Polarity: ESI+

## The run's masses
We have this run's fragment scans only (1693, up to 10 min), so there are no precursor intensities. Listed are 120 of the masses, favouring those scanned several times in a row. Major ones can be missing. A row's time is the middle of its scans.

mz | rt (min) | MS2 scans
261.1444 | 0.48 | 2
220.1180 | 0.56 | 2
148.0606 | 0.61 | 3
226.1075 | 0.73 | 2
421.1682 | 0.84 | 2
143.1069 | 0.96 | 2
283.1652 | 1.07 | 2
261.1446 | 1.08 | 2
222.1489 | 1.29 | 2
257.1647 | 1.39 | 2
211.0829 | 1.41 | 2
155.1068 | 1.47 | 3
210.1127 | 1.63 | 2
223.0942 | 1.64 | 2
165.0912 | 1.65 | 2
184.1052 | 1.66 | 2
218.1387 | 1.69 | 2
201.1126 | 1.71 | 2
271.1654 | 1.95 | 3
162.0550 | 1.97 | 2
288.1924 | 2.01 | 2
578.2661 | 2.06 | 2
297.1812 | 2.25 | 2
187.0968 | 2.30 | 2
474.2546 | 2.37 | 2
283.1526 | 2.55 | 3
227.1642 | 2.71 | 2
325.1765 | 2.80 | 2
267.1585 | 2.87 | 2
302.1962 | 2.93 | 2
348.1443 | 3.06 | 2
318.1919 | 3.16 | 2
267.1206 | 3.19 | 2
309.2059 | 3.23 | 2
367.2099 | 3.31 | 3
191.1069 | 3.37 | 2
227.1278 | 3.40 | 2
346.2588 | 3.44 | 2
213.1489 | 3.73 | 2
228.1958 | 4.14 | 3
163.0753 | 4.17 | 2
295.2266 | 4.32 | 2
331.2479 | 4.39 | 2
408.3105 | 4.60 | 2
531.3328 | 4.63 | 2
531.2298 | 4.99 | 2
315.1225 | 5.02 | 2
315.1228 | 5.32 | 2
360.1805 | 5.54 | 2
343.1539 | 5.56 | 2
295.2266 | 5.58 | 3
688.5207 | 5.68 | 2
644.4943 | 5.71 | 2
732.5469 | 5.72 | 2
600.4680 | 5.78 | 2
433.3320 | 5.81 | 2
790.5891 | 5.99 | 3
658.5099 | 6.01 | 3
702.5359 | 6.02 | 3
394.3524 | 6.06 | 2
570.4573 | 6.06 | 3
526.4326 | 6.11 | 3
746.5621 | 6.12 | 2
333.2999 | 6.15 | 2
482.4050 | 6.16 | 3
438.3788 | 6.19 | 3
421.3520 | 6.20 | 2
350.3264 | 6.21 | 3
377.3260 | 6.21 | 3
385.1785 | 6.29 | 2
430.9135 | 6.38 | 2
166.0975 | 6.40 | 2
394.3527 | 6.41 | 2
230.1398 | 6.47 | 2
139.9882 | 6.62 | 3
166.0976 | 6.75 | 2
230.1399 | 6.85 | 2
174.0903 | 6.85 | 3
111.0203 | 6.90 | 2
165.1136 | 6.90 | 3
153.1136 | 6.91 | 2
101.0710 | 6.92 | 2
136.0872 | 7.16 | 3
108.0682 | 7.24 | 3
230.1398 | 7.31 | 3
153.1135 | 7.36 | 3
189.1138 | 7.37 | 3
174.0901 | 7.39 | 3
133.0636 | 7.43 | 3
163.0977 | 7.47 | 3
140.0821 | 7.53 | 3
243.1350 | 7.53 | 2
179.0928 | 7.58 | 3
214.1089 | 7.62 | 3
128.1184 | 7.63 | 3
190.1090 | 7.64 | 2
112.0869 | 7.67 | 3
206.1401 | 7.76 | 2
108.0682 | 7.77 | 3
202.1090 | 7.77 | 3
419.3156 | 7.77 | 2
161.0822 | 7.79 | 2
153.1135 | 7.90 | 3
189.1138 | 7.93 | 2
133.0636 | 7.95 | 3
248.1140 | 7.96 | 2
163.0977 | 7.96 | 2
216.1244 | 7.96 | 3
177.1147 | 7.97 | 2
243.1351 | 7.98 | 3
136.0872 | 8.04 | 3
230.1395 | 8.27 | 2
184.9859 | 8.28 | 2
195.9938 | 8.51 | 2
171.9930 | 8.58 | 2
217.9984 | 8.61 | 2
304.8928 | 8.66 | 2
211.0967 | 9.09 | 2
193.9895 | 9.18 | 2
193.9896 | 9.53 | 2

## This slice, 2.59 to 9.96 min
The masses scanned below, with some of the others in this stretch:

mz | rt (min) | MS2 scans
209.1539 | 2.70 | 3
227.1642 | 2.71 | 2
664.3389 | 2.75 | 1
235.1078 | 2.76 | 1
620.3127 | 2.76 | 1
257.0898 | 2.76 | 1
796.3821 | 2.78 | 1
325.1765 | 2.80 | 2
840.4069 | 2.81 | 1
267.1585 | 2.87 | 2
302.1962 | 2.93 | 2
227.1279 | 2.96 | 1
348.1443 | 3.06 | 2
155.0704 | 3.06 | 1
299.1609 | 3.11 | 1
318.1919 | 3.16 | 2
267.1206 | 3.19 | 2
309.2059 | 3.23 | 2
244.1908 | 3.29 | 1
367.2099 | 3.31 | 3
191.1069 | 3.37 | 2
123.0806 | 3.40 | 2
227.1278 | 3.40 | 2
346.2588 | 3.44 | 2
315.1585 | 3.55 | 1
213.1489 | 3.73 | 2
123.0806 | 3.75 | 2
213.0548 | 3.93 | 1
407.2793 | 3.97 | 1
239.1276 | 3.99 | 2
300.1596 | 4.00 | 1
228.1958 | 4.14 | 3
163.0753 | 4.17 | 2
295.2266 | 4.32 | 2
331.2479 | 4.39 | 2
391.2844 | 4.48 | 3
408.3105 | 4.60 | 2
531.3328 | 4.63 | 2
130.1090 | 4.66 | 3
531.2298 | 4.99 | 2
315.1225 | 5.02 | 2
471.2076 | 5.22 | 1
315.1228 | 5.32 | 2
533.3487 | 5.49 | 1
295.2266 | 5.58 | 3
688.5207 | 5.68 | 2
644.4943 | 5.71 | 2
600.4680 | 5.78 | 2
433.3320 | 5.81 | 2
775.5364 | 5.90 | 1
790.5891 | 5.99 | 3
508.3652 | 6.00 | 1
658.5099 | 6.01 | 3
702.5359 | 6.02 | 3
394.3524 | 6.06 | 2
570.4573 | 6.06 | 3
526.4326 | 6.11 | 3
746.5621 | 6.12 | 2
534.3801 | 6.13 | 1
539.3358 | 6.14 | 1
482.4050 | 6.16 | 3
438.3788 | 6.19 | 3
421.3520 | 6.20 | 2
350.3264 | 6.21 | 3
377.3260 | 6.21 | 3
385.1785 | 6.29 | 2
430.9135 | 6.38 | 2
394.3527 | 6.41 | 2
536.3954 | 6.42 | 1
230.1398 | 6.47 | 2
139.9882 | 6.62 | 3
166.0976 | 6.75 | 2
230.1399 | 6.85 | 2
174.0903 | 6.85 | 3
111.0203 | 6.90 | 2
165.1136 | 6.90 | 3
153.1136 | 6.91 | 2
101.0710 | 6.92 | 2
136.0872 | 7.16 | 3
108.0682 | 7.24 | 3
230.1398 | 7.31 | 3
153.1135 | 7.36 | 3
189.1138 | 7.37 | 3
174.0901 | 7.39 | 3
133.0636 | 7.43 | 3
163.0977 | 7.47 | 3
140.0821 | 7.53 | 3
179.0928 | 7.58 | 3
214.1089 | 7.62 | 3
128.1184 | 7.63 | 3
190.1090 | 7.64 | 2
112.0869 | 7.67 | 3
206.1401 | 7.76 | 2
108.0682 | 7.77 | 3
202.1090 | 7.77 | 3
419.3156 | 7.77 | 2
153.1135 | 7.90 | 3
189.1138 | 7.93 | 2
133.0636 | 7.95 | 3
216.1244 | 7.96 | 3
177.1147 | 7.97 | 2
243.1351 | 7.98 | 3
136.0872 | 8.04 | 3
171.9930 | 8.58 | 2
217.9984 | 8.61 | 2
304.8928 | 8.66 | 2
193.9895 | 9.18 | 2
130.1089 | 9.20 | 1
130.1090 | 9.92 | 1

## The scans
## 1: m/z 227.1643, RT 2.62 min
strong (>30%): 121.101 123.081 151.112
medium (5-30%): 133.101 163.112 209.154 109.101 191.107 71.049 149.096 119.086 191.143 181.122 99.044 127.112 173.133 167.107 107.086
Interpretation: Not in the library, but it fragments like 7-methylidene-10-oxo-4-propan-2-ylundec-5-enoic acid (C=C(C=CC(CCC(=O)O)C(C)C)CCC(C)=O) offset by -26.0157 = -C2H2. Formula C13H22O3, [M+H]+. The scaffold is a hypothesis.
Assigned peaks: 71.049: C4H7O+; 99.044: C5H7O2+; 107.086: C8H11+; 109.101: C8H13+; 119.086: C9H11+; 121.101: C9H13+; 123.081: C8H11O+; 127.112: C8H15O+; 133.101: C10H13+; 149.096: C10H13O+; 151.112: C10H15O+ loss of C3H8O2; 163.112: C11H15O+; 173.133: C13H17+ loss of 3 H2O; 191.143: C13H19O+ loss of 2 H2O; 209.154: C13H21O2+ loss of H2O

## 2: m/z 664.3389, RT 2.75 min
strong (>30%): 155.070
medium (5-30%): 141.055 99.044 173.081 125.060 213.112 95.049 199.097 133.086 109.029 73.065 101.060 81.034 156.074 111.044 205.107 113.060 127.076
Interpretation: Likely formula C27H50O17 ([M+NH4]+, ion C27H54NO17+). Confidence 0.89.
Assigned peaks: 73.065: C4H9O+; 81.034: C5H5O+; 95.049: C6H7O+; 99.044: C5H7O2+; 101.060: C5H9O2+; 109.029: C6H5O2+; 111.044: C6H7O2+; 113.060: C6H9O2+; 125.060: C7H9O2+; 127.076: C7H11O2+; 133.086: C6H13O3+; 141.055: C7H9O3+; 155.070: C8H11O3+; 173.081: C8H13O4+; 199.097: C10H15O4+; 205.107: C9H17O5+; 213.112: C11H17O4+

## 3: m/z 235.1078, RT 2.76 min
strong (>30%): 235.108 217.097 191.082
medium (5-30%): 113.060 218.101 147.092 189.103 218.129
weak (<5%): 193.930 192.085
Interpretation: Tentatively 4-(2-hydroxyethyl)-6,7-dimethyl-1H-quinoxaline-2,3-dione, Cc1cc2[nH]c(=O)c(=O)n(CCO)c2cc1C (C12H14N2O3, [M+H]+). Confidence 0.52.
Chance of each structure for C12H14N2O3 [M+H]+: 4-(2-hydroxyethyl)-6,7-dimethyl-1H-quinoxaline-2,3-dione, Cc1cc2[nH]c(=O)c(=O)n(CCO)c2cc1C: 0.52; not listed: 0.48
Assigned peaks: 113.060: C6H9O2+; 147.092: C9H11N2+ loss of C3H4O3; 189.103: C11H13N2O+ loss of CH2O2; 191.082: C10H11N2O2+ loss of C2H4O; 217.097: C12H13N2O2+ loss of H2O; 235.108: C12H15N2O3+ (precursor)

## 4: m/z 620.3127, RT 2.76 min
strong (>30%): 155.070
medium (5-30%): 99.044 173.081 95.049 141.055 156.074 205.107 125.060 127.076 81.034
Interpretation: Likely formula C25H46O16 ([M+NH4]+, ion C25H50NO16+). Confidence 0.91. Class: Organooxygen compounds.
Chance of each structure for C25H46O16 [M+NH4]+: COCC1OC(OC2C(COC)OC(OC)C(OC)C2OC)C(OC)C(OC)C1OC1OC(CO)C(O)C(O)C1O: 0.04; COCC1OC(CO)C(OCC2OC(CO)C(COCC3OC(CO)C(COC)C(O)C3O)C(O)C2O)C(O)C1O: 0.04; COCC1OC(O)C(OC)C(OC)C1OC1OC(COC)C(OC2OC(CO)C(O)C(OC)C2O)C(OC)C1OC (in silico): 0.03; not listed: 0.89
Assigned peaks: 81.034: C5H5O+; 95.049: C6H7O+; 99.044: C5H7O2+; 125.060: C7H9O2+; 127.076: C7H11O2+; 141.055: C7H9O3+; 155.070: C8H11O3+; 173.081: C8H13O4+; 205.107: C9H17O5+

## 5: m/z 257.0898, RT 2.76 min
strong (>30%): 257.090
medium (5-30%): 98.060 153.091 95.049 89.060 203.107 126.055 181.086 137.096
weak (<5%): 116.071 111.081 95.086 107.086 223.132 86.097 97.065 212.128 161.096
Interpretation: Elutes with scan 3, and the two masses fit one molecule, C12H14N2O3, as [M+H]+ there and [M+Na]+ here. So this ion is probably C12H14N2NaO3+.
Assigned peaks: 95.049: C6H7O+; 95.086: C7H11+; 97.065: C6H9O+; 98.060: C5H8NO+; 107.086: C8H11+; 111.081: C7H11O+; 116.071: C5H10NO2+; 126.055: C6H8NO2+; 137.096: C9H13O+; 153.091: C9H13O2+; 161.096: C11H13O+ loss of CHN2NaO2; 181.086: C10H13O3+ loss of C2HN2Na; 257.090: C12H14N2NaO3+ (precursor)

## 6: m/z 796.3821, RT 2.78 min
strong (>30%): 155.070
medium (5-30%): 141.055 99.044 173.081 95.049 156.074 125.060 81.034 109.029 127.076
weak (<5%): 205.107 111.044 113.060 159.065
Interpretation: Likely formula C32H58O21 ([M+NH4]+, ion C32H62NO21+). Confidence 0.74.
Assigned peaks: 81.034: C5H5O+; 95.049: C6H7O+; 99.044: C5H7O2+; 109.029: C6H5O2+; 111.044: C6H7O2+; 113.060: C6H9O2+; 125.060: C7H9O2+; 127.076: C7H11O2+; 141.055: C7H9O3+; 155.070: C8H11O3+; 159.065: C7H11O4+; 173.081: C8H13O4+; 205.107: C9H17O5+

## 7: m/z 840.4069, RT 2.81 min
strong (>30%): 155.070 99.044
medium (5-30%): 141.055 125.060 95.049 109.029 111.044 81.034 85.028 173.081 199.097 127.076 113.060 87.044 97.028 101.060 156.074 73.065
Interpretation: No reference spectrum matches. No formula scored well. By mass alone: 173.081 C8H13O4+, 155.070 C8H11O3+, 141.055 C7H9O3+, 127.076 C7H11O2+, 125.060 C7H9O2+, 113.060 C6H9O2+, 111.044 C6H7O2+, 109.029 C6H5O2+, 101.060 C5H9O2+, 99.044 C5H7O2+, 97.028 C5H5O2+, 95.049 C6H7O+, 87.044 C4H7O2+, 85.028 C4H5O2+, 81.034 C5H5O+, 73.065 C4H9O+.

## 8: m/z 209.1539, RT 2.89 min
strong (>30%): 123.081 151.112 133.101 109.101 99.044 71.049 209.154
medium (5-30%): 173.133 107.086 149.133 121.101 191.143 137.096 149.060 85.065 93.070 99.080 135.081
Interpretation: Ion formula C13H21O2+; adduct and structure open. Confidence 1.00.
Assigned peaks: 71.049: C4H7O+; 85.065: C5H9O+; 93.070: C7H9+; 99.044: C5H7O2+; 99.080: C6H11O+; 107.086: C8H11+; 109.101: C8H13+; 121.101: C9H13+ loss of C4H8O2; 123.081: C8H11O+ loss of C5H10O; 133.101: C10H13+ loss of C3H8O2; 135.081: C9H11O+ loss of C4H10O; 137.096: C9H13O+ loss of C4H8O; 149.133: C11H17+ loss of C2H4O2; 151.112: C10H15O+ loss of C3H6O; 173.133: C13H17+ loss of 2 H2O; 191.143: C13H19O+ loss of H2O; 209.154: C13H21O2+ (precursor)

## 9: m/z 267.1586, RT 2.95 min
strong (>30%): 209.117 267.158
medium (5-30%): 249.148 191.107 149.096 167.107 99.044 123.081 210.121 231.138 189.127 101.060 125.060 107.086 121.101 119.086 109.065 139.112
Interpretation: Ion formula C15H23O4+; adduct and structure open. Confidence 1.00.
Assigned peaks: 99.044: C5H7O2+; 101.060: C5H9O2+; 107.086: C8H11+; 109.065: C7H9O+; 119.086: C9H11+; 121.101: C9H13+; 123.081: C8H11O+; 125.060: C7H9O2+; 139.112: C9H15O+; 149.096: C10H13O+; 167.107: C10H15O2+; 189.127: C13H17O+ loss of C2H6O3; 191.107: C12H15O2+ loss of C3H8O2; 209.117: C12H17O3+ loss of C3H6O; 231.138: C15H19O2+ loss of 2 H2O; 249.148: C15H21O3+ loss of H2O; 267.158: C15H23O4+ (precursor)

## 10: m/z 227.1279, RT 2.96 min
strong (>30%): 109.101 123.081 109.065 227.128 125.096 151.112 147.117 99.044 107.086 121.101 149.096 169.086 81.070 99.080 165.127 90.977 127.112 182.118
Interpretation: Ion formula C12H19O4+; adduct and structure open. Confidence 0.99.
Assigned peaks: 81.070: C6H9+; 99.044: C5H7O2+; 99.080: C6H11O+; 107.086: C8H11+; 109.065: C7H9O+; 109.101: C8H13+; 121.101: C9H13+; 123.081: C8H11O+; 125.096: C8H13O+; 127.112: C8H15O+; 147.117: C11H15+ loss of CH4O4; 149.096: C10H13O+ loss of C2H6O3; 151.112: C10H15O+ loss of C2H4O3; 165.127: C11H17O+ loss of CH2O3; 169.086: C9H13O3+ loss of C3H6O; 227.128: C12H19O4+ (precursor)

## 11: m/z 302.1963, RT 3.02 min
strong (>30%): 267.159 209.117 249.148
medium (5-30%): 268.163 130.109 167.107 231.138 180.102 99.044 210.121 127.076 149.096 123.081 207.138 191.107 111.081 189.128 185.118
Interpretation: Likely formula C15H24O5 ([M+NH4]+, ion C15H28NO5+). Confidence 0.97.
Assigned peaks: 99.044: C5H7O2+; 111.081: C7H11O+; 123.081: C8H11O+; 127.076: C7H11O2+; 149.096: C10H13O+; 167.107: C10H15O2+; 185.118: C10H17O3+; 189.128: C13H17O+; 191.107: C12H15O2+; 207.138: C13H19O2+; 209.117: C12H17O3+; 231.138: C15H19O2+; 249.148: C15H21O3+ loss of 2 H2O + NH3; 267.159: C15H23O4+ loss of H2O + NH3

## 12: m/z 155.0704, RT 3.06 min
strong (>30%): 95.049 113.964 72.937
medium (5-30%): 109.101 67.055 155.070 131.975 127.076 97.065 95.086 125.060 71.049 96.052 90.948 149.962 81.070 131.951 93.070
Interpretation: Likely formula C8H10O3 ([M+H]+, ion C8H11O3+). Confidence 0.72.
Assigned peaks: 67.055: C5H7+ loss of C3H4O3; 71.049: C4H7O+ loss of C4H4O2; 81.070: C6H9+ loss of C2H2O3; 93.070: C7H9+ loss of CH2O3; 95.049: C6H7O+ loss of C2H4O2; 97.065: C6H9O+ loss of C2H2O2; 125.060: C7H9O2+ loss of CH2O; 127.076: C7H11O2+ loss of CO; 155.070: C8H11O3+ (precursor)

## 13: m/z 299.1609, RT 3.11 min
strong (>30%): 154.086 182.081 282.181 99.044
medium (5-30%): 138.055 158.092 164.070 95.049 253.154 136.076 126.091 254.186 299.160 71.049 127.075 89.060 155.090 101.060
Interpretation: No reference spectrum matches. No formula scored well. By mass alone: 154.086 C8H12NO2+, 138.055 C7H8NO2+, 136.076 C8H10NO+, 127.075 C7H11O2+, 126.091 C7H12NO+, 101.060 C5H9O2+, 99.044 C5H7O2+, 95.049 C6H7O+, 89.060 C4H9O2+, 71.049 C4H7O+.

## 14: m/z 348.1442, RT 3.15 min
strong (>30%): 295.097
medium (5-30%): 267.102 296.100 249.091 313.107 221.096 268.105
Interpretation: Ion formula C18H22NO6+; adduct and structure open. Confidence 0.99.
Assigned peaks: 221.096: C16H13O+; 249.091: C17H13O2+; 267.102: C17H15O3+; 295.097: C18H15O4+ loss of 2 H2O + NH3; 313.107: C18H17O5+ loss of H2O + NH3

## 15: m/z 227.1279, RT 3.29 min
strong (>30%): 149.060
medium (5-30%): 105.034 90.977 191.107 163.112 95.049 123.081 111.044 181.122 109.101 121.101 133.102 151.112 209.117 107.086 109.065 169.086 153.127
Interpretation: Ion formula C12H19O4+; adduct and structure open. May be an in-source fragment. Confidence 1.00.
Assigned peaks: 95.049: C6H7O+; 105.034: C7H5O+; 107.086: C8H11+; 109.065: C7H9O+; 109.101: C8H13+; 111.044: C6H7O2+; 121.101: C9H13+; 123.081: C8H11O+; 133.102: C10H13+ loss of C2H6O4; 149.060: C9H9O2+; 151.112: C10H15O+ loss of C2H4O3; 153.127: C10H17O+ loss of C2H2O3; 163.112: C11H15O+ loss of CH2O2 + H2O; 169.086: C9H13O3+ loss of C3H6O; 181.122: C11H17O2+ loss of CH2O2; 191.107: C12H15O2+ loss of 2 H2O; 209.117: C12H17O3+ loss of H2O

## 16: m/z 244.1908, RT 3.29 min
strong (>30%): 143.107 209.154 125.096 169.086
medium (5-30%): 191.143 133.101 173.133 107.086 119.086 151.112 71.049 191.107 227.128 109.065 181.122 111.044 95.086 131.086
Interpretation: Likely formula C13H22O3 ([M+NH4]+, ion C13H26NO3+). Confidence 0.95.
Assigned peaks: 71.049: C4H7O+; 95.086: C7H11+; 107.086: C8H11+; 109.065: C7H9O+; 111.044: C6H7O2+; 119.086: C9H11+; 125.096: C8H13O+; 131.086: C10H11+; 133.101: C10H13+; 143.107: C8H15O2+; 151.112: C10H15O+; 173.133: C13H17+; 181.122: C11H17O2+; 191.143: C13H19O+ loss of 2 H2O + NH3; 209.154: C13H21O2+ loss of H2O + NH3

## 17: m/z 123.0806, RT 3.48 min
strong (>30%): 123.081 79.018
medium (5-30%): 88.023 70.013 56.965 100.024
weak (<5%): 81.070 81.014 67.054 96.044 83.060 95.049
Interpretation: Likely formula C8H10O ([M+H]+, ion C8H11O+). Confidence 0.99.
Assigned peaks: 67.054: C5H7+ loss of C3H4O; 79.018: C5H3O+ loss of C3H8; 81.070: C6H9+ loss of C2H2O; 95.049: C6H7O+ loss of C2H4; 123.081: C8H11O+ (precursor)

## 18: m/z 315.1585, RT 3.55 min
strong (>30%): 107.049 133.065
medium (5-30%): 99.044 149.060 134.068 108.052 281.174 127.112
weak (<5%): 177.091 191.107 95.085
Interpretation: [M+H]+ of C19H22O4. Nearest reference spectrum Platyphyllonol, O=C(CCc1ccc(O)cc1)CC(O)CCc1ccc(O)cc1; the fit is partial, so an isomer is as likely.
Assigned peaks: 107.049: C7H7O+; 133.065: C9H9O+

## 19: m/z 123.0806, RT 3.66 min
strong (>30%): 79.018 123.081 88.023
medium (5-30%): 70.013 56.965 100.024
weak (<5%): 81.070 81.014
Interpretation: Likely formula C8H10O ([M+H]+, ion C8H11O+). Confidence 0.99.
Assigned peaks: 79.018: C5H3O+ loss of C3H8; 81.070: C6H9+ loss of C2H2O; 123.081: C8H11O+ (precursor)

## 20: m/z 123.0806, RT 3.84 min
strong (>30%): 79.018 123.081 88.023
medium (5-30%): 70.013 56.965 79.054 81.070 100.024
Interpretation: Likely formula C8H10O ([M+H]+, ion C8H11O+). Confidence 0.99.
Assigned peaks: 79.018: C5H3O+ loss of C3H8; 79.054: C6H7+ loss of C2H4O; 81.070: C6H9+ loss of C2H2O; 123.081: C8H11O+ (precursor)

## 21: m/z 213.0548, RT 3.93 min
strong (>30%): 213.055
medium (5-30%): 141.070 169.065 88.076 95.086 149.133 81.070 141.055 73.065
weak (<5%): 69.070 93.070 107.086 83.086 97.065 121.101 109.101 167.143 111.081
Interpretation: Likely urolithin B, O=c1oc2cc(O)ccc2c2ccccc12 or a close isomer (C13H8O3, [M+H]+).

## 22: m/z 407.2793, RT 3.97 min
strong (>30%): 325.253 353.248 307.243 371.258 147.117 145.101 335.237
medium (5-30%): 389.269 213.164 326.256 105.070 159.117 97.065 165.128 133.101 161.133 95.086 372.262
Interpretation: Likely formula C24H38O5 ([M+H]+, ion C24H39O5+). Confidence 0.96.
Chance of each structure for C24H38O5 [M+H]+: 3-alpha-7-beta-12-keto, CC(CCC(=O)O)C1CCC2C3C(O)CC4CC(O)CCC4(C)C3CC(=O)C12C: 0.14; CC(CCC(=O)O)C1CCC2C3CCC4CC(O)CCC4(C)C3C(O)C(=O)C12C: 0.11; 3alpha,9alpha-Dihydroxy-11-oxo-5beta-cholan-24-oic Acid, CC(CCC(=O)O)C1CCC2C3CCC4CC(O)CCC4(C)C3(O)C(=O)CC12C: 0.05; CC(CCC(=O)O)C1CC(=O)C2C3CCC4CC(O)CCC4(C)C3CC(O)C12C: 0.03; not listed: 0.67
Assigned peaks: 95.086: C7H11+; 97.065: C6H9O+; 105.070: C8H9+; 133.101: C10H13+; 145.101: C11H13+; 147.117: C11H15+; 159.117: C12H15+; 161.133: C12H17+; 165.128: C11H17O+; 213.164: C16H21+; 307.243: C23H31+; 325.253: C23H33O+; 335.237: C24H31O+; 353.248: C24H33O2+ loss of 3 H2O; 371.258: C24H35O3+ loss of 2 H2O; 389.269: C24H37O4+ loss of H2O

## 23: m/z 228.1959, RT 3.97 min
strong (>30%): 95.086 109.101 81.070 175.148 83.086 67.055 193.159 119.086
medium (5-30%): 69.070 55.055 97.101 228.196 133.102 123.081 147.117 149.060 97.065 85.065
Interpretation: Ion formula C13H26NO2+; adduct and structure open. Confidence 1.00. Class: Fatty Acyls.
Assigned peaks: 55.055: C4H7+; 67.055: C5H7+; 69.070: C5H9+; 81.070: C6H9+; 83.086: C6H11+; 85.065: C5H9O+; 95.086: C7H11+; 97.065: C6H9O+; 97.101: C7H13+; 109.101: C8H13+; 119.086: C9H11+; 123.081: C8H11O+; 133.102: C10H13+; 147.117: C11H15+; 175.148: C13H19+ loss of 2 H2O + NH3; 193.159: C13H21O+ loss of H2O + NH3; 228.196: C13H26NO2+ (precursor)

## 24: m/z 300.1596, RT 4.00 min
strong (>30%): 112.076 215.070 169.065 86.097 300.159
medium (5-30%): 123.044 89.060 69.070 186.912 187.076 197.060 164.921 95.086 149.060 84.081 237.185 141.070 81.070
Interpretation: Likely formula C18H21NO3 ([M+H]+, ion C18H22NO3+). Confidence 0.97.
Chance of each structure for C18H21NO3 [M+H]+: O=C(C=CC=CC=Cc1ccc(O)c(O)c1)N1CCCCC1: 0.44; O=C(CC=CC=Cc1ccc2c(c1)OCO2)N1CCCCC1: 0.04; not listed: 0.52
Assigned peaks: 69.070: C5H9+; 81.070: C6H9+; 84.081: C5H10N+; 86.097: C5H12N+; 95.086: C7H11+; 112.076: C6H10NO+; 123.044: C7H7O2+; 141.070: C11H9+; 149.060: C9H9O2+; 169.065: C12H9O+; 187.076: C12H11O2+; 197.060: C13H9O2+; 215.070: C13H11O3+ loss of C5H11N; 300.159: C18H22NO3+ (precursor)

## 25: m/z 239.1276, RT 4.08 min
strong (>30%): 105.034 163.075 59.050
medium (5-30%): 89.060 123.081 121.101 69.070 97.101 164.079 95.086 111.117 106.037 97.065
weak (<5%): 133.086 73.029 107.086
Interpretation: Likely formula C13H18O4 ([M+H]+, ion C13H19O4+). Confidence 0.95. Class: Benzene and substituted derivatives.
Chance of each structure for C13H18O4 [M+H]+: 1-(2-hydroxypropoxy)propan-2-yl benzoate, CC(O)COCC(C)OC(=O)c1ccccc1: 0.10; not listed: 0.90
Assigned peaks: 59.050: C3H7O+; 69.070: C5H9+; 73.029: C3H5O2+; 89.060: C4H9O2+; 95.086: C7H11+; 97.065: C6H9O+; 97.101: C7H13+; 105.034: C7H5O+; 107.086: C8H11+; 111.117: C8H15+; 121.101: C9H13+; 123.081: C8H11O+; 133.086: C6H13O3+; 163.075: C10H11O2+ loss of C3H8O2

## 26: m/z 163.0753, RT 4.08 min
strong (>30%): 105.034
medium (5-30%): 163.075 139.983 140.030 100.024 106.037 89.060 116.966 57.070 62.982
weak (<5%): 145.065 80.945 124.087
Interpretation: Ion formula C10H11O2+; adduct and structure open. May be an in-source fragment. Confidence 0.98.
Assigned peaks: 105.034: C7H5O+ loss of C3H6O; 145.065: C10H9O+ loss of H2O; 163.075: C10H11O2+ (precursor)

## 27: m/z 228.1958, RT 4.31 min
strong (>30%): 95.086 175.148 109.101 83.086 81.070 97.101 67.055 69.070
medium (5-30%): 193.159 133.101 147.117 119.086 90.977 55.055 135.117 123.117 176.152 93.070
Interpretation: Ion formula C13H26NO2+; adduct and structure open. Confidence 1.00. Class: Fatty Acyls.
Assigned peaks: 55.055: C4H7+; 67.055: C5H7+; 69.070: C5H9+; 81.070: C6H9+; 83.086: C6H11+; 93.070: C7H9+; 95.086: C7H11+; 97.101: C7H13+; 109.101: C8H13+; 119.086: C9H11+; 123.117: C9H15+; 133.101: C10H13+; 135.117: C10H15+; 147.117: C11H15+; 175.148: C13H19+ loss of 2 H2O + NH3; 193.159: C13H21O+ loss of H2O + NH3

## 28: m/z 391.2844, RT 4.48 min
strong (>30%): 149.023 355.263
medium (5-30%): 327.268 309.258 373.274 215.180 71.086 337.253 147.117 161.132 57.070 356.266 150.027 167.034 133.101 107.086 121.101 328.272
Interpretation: Ion formula C24H39O4+; adduct and structure open. Confidence 1.00. Class: Steroids and steroid derivatives.
Assigned peaks: 57.070: C4H9+; 71.086: C5H11+; 107.086: C8H11+; 121.101: C9H13+; 133.101: C10H13+; 147.117: C11H15+; 149.023: C8H5O3+; 161.132: C12H17+; 167.034: C8H7O4+; 215.180: C16H23+; 309.258: C23H33+; 327.268: C23H35O+ loss of CH2O2 + H2O; 337.253: C24H33O+ loss of 3 H2O; 355.263: C24H35O2+ loss of 2 H2O; 373.274: C24H37O3+ loss of H2O

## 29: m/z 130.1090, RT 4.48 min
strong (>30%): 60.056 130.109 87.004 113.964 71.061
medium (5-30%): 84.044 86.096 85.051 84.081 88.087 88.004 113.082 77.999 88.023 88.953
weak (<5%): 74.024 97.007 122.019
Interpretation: Likely formula C4H11N5 ([M+H]+, ion C4H12N5+). Confidence 0.98. Class: Organonitrogen compounds.
Assigned peaks: 71.061: C3H7N2+ loss of CH5N3; 88.087: C3H10N3+ loss of CH2N2; 113.082: C4H9N4+ loss of NH3; 130.109: C4H12N5+ (precursor)

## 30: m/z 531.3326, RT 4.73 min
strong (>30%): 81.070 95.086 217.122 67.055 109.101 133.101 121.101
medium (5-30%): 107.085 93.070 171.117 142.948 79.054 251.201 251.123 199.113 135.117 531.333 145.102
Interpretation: Ion formula probably C31H47O7+. Confidence 0.54.
Assigned peaks: 67.055: C5H7+; 79.054: C6H7+; 81.070: C6H9+; 93.070: C7H9+; 95.086: C7H11+; 107.085: C8H11+; 109.101: C8H13+; 121.101: C9H13+; 133.101: C10H13+; 135.117: C10H15+; 145.102: C11H13+; 171.117: C13H15+; 199.113: C14H15O+; 217.122: C14H17O2+; 251.201: C16H27O2+; 531.333: C31H47O7+ (precursor)

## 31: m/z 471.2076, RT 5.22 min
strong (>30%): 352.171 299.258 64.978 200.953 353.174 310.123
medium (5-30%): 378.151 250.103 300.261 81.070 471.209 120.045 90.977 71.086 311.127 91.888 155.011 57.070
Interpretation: Likely formula C29H27FN2O3 ([M+H]+, ion C29H28FN2O3+).

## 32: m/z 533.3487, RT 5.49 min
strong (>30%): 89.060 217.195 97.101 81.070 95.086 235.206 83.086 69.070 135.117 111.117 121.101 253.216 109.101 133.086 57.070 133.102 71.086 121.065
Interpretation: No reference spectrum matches. Ranked ion formulas (unconfirmed): C31H49O7+, score 0.28. By mass alone: 135.117 C10H15+, 133.102 C10H13+, 133.086 C6H13O3+, 121.101 C9H13+, 121.065 C8H9O+, 111.117 C8H15+, 109.101 C8H13+, 97.101 C7H13+, 95.086 C7H11+, 89.060 C4H9O2+, 83.086 C6H11+, 81.070 C6H9+, 71.086 C5H11+, 69.070 C5H9+, 57.070 C4H9+.

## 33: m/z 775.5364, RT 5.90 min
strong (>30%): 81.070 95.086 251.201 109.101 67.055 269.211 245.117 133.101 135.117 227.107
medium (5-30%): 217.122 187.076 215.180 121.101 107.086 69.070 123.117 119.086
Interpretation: Likely Oligomycin C, CCC1C=CC=CCC(C)C(O)C(C)C(=O)C(C)C(O)C(C)C(=O)C(C)C(O)C(C)C=CC(=O)OC2C(C)C(CC1)OC1(CCC(C)C(CC(C)O)O1)C2C (C45H74O10, [M+H]+). Confidence 0.79. Class: Macrolides and analogues.
Chance of each structure for C45H74O10 [M+H]+: Oligomycin C, CCC1C=CC=CCC(C)C(O)C(C)C(=O)C(C)C(O)C(C)C(=O)C(C)C(O)C(C)C=CC(=O)OC2C(C)C(CC1)OC1(CCC(C)C(CC(C)O)O1)C2C: 0.79; not listed: 0.21
Assigned peaks: 67.055: C5H7+; 69.070: C5H9+; 81.070: C6H9+; 95.086: C7H11+; 107.086: C8H11+; 109.101: C8H13+; 119.086: C9H11+; 121.101: C9H13+; 123.117: C9H15+; 133.101: C10H13+; 135.117: C10H15+; 187.076: C12H11O2+; 215.180: C16H23+; 217.122: C14H17O2+; 227.107: C15H15O2+; 245.117: C15H17O3+; 251.201: C16H27O2+; 269.211: C16H29O3+

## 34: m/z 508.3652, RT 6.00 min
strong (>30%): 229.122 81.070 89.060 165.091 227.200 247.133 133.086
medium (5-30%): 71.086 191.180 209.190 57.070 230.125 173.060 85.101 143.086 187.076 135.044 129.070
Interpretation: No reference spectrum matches. No formula scored well. By mass alone: 143.086 C11H11+, 133.086 C6H13O3+, 129.070 C10H9+, 89.060 C4H9O2+, 85.101 C6H13+, 81.070 C6H9+, 71.086 C5H11+, 57.070 C4H9+.

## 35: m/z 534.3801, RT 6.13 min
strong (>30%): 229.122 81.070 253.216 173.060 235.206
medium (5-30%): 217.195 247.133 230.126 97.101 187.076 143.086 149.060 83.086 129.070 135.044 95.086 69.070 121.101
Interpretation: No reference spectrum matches. Ranked ion formulas (unconfirmed): C31H52NO6+, score 0.54. Assuming C31H52NO6+: fragments: 253.216 C16H29O2+, 247.133 C15H19O3+, 235.206 C16H27O+, 229.122 C15H17O2+, 217.195 C16H25+, 187.076 C12H11O2+, 173.060 C11H9O2+, 149.060 C9H9O2+, 143.086 C11H11+, 135.044 C8H7O2+, 129.070 C10H9+, 121.101 C9H13+, 97.101 C7H13+, 95.086 C7H11+, 83.086 C6H11+, 81.070 C6H9+, 69.070 C5H9+.

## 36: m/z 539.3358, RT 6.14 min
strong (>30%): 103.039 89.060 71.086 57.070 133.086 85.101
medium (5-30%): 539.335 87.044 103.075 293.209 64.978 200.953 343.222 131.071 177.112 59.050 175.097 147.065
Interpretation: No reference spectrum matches. No formula scored well. By mass alone: 147.065 C6H11O4+, 133.086 C6H13O3+, 131.071 C6H11O3+, 103.075 C5H11O2+, 103.039 C4H7O3+, 89.060 C4H9O2+, 87.044 C4H7O2+, 85.101 C6H13+, 71.086 C5H11+, 59.050 C3H7O+, 57.070 C4H9+.

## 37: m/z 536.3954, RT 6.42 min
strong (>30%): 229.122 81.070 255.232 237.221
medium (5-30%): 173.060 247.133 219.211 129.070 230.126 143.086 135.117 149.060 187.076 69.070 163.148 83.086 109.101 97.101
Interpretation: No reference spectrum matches. Ranked ion formulas (unconfirmed): C31H54NO6+, score 0.77. Assuming C31H54NO6+: fragments: 255.232 C16H31O2+, 247.133 C15H19O3+, 237.221 C16H29O+, 229.122 C15H17O2+, 219.211 C16H27+, 187.076 C12H11O2+, 173.060 C11H9O2+, 163.148 C12H19+, 149.060 C9H9O2+, 143.086 C11H11+, 135.117 C10H15+, 129.070 C10H9+, 109.101 C8H13+, 97.101 C7H13+, 83.086 C6H11+, 81.070 C6H9+, 69.070 C5H9+.

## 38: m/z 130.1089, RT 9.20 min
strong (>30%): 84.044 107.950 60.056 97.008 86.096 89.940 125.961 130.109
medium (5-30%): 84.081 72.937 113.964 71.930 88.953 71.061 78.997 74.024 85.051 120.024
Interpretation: Likely formula C4H11N5 ([M+H]+, ion C4H12N5+). Much of the strong signal is not assigned to this ion.

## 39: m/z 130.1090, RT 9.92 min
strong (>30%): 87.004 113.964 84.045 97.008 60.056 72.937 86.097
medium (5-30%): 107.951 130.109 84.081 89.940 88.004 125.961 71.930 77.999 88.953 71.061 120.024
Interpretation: Likely formula C4H11N5 ([M+H]+, ion C4H12N5+). Much of the strong signal is not assigned to this ion.

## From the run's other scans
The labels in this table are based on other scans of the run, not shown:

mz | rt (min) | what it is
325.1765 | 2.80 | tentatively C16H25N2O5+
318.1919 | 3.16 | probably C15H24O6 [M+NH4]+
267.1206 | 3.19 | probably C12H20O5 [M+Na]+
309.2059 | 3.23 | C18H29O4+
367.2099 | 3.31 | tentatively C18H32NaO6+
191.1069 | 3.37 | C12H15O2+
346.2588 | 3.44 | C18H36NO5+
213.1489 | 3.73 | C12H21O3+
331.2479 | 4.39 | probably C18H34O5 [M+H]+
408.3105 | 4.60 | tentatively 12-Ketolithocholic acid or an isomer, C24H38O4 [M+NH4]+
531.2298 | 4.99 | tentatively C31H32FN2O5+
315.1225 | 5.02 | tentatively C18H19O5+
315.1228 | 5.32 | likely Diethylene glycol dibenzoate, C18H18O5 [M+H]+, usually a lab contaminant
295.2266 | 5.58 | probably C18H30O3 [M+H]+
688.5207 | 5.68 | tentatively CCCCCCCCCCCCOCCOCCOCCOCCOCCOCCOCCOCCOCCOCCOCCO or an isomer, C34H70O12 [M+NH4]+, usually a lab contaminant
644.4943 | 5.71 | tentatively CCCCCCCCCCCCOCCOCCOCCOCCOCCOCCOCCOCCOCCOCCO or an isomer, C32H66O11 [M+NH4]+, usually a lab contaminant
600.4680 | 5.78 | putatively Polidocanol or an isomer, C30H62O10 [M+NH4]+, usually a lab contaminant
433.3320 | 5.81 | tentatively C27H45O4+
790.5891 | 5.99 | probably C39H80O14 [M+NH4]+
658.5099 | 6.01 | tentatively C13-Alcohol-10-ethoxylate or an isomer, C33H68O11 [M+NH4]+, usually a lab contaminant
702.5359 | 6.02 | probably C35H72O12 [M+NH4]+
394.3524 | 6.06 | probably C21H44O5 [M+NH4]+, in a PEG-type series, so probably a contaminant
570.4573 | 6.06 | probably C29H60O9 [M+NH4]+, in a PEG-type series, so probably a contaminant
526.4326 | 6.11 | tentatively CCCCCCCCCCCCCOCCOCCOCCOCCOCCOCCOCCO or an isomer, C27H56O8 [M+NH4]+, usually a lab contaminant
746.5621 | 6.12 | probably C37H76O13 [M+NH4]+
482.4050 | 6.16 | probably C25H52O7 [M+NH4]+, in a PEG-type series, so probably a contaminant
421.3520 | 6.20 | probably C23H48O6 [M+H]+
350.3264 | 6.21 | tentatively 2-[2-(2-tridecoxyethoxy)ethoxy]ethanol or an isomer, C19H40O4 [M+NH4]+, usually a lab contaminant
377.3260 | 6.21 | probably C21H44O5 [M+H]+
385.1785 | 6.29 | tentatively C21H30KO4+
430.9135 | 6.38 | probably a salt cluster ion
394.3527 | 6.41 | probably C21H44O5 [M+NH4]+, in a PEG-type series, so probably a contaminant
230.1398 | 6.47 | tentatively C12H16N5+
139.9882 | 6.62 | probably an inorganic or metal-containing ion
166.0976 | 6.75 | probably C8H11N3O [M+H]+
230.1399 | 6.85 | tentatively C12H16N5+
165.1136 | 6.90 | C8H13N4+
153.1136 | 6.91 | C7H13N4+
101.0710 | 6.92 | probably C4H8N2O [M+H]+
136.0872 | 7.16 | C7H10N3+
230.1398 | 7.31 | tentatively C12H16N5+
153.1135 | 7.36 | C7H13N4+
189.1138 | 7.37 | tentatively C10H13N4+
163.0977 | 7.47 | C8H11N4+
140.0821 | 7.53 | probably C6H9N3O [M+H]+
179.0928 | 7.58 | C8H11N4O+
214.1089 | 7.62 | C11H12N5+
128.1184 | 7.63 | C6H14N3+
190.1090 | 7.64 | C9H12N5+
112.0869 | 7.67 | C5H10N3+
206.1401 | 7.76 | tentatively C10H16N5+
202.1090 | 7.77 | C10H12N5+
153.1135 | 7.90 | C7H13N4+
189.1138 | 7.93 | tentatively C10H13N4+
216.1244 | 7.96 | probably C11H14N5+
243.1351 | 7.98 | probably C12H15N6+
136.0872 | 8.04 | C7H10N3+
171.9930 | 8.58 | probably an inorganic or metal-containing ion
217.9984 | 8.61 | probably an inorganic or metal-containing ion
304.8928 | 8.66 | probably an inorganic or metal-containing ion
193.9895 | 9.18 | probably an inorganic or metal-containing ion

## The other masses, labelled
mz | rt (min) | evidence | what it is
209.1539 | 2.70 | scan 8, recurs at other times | C13H21O2+ (perhaps background, or a peak's tail)
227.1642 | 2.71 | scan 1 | probably C13H22O3 [M+H]+
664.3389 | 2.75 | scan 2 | probably C27H50O17 [M+NH4]+
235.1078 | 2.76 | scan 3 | tentatively 4-(2-hydroxyethyl)-6,7-dimethyl-1H-quinoxaline-2,3-dione, C12H14N2O3 [M+H]+
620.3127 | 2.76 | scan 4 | probably C25H46O16 [M+NH4]+
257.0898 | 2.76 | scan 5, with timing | probably [M+Na]+ of the molecule that gives 235.1078 (C12H14N2O3)
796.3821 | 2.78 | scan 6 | probably C32H58O21 [M+NH4]+
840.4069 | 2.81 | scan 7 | unlabelled
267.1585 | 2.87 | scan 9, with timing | probably [M+H-H2O]+ of the molecule that gives 302.1962 (C15H24O5)
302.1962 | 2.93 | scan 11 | probably C15H24O5 [M+NH4]+
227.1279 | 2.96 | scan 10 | C12H19O4+
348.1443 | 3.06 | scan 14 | C18H22NO6+
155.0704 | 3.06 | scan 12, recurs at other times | probably C8H10O3 [M+H]+ (perhaps background, or a peak's tail)
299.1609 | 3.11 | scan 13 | unlabelled
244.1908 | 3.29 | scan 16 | probably C13H22O3 [M+NH4]+
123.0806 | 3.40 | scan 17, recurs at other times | probably C8H10O [M+H]+ (perhaps background, or a peak's tail)
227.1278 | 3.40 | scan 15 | C12H19O4+
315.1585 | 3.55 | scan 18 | tentatively Platyphyllonol or an isomer, C19H22O4 [M+H]+
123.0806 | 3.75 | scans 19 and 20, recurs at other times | probably C8H10O [M+H]+ (perhaps background, or a peak's tail)
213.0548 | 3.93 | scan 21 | likely urolithin B or an isomer, C13H8O3 [M+H]+
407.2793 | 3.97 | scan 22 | probably C24H38O5 [M+H]+
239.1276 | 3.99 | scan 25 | probably C13H18O4 [M+H]+
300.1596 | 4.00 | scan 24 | probably C18H21NO3 [M+H]+
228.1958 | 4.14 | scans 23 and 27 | C13H26NO2+
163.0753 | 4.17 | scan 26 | C10H11O2+
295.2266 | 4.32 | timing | probably [M+H-2H2O]+ of the molecule that gives 331.2479 (C18H34O5)
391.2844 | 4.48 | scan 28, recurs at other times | C24H39O4+ (perhaps background, or a peak's tail)
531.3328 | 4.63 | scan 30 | tentatively C31H47O7+
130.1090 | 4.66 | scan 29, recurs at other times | probably C4H11N5 [M+H]+ (perhaps background, or a peak's tail)
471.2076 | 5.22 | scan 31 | probably C29H27FN2O3 [M+H]+
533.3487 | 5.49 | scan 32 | unlabelled
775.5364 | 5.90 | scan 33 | likely Oligomycin C, C45H74O10 [M+H]+
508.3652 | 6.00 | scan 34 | unlabelled
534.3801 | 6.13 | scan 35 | unlabelled
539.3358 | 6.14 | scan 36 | unlabelled
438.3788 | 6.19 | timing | probably [M+NH4]+ of the molecule that gives 421.3520 (C23H48O6)
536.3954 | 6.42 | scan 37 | unlabelled
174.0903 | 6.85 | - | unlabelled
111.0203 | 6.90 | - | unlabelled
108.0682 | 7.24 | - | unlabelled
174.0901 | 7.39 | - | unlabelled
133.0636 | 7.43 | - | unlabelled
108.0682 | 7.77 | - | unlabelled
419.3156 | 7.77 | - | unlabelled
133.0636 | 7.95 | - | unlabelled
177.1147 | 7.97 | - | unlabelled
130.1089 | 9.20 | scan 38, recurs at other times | probably C4H11N5 [M+H]+ (the spectrum may be mixed) (perhaps background, or a peak's tail)
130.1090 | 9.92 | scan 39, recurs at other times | probably C4H11N5 [M+H]+ (the spectrum may be mixed) (perhaps background, or a peak's tail)

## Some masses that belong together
- At 2.76 min, 2 masses probably come from one molecule, tentatively 4-(2-hydroxyethyl)-6,7-dimethyl-1H-quinoxaline-2,3-dione (C12H14N2O3): 235.1078 [M+H]+ and 257.0898 [M+Na]+.
- At 2.93 min, 2 masses probably come from one molecule, C15H24O5: 302.1962 [M+NH4]+ and 267.1585 [M+H-H2O]+.
- At 4.39 min, 2 masses probably come from one molecule, C18H34O5: 331.2479 [M+H]+ and 295.2266 [M+H-2H2O]+.
- At 6.20 min, 2 masses probably come from one molecule, C23H48O6: 421.3520 [M+H]+ and 438.3788 [M+NH4]+.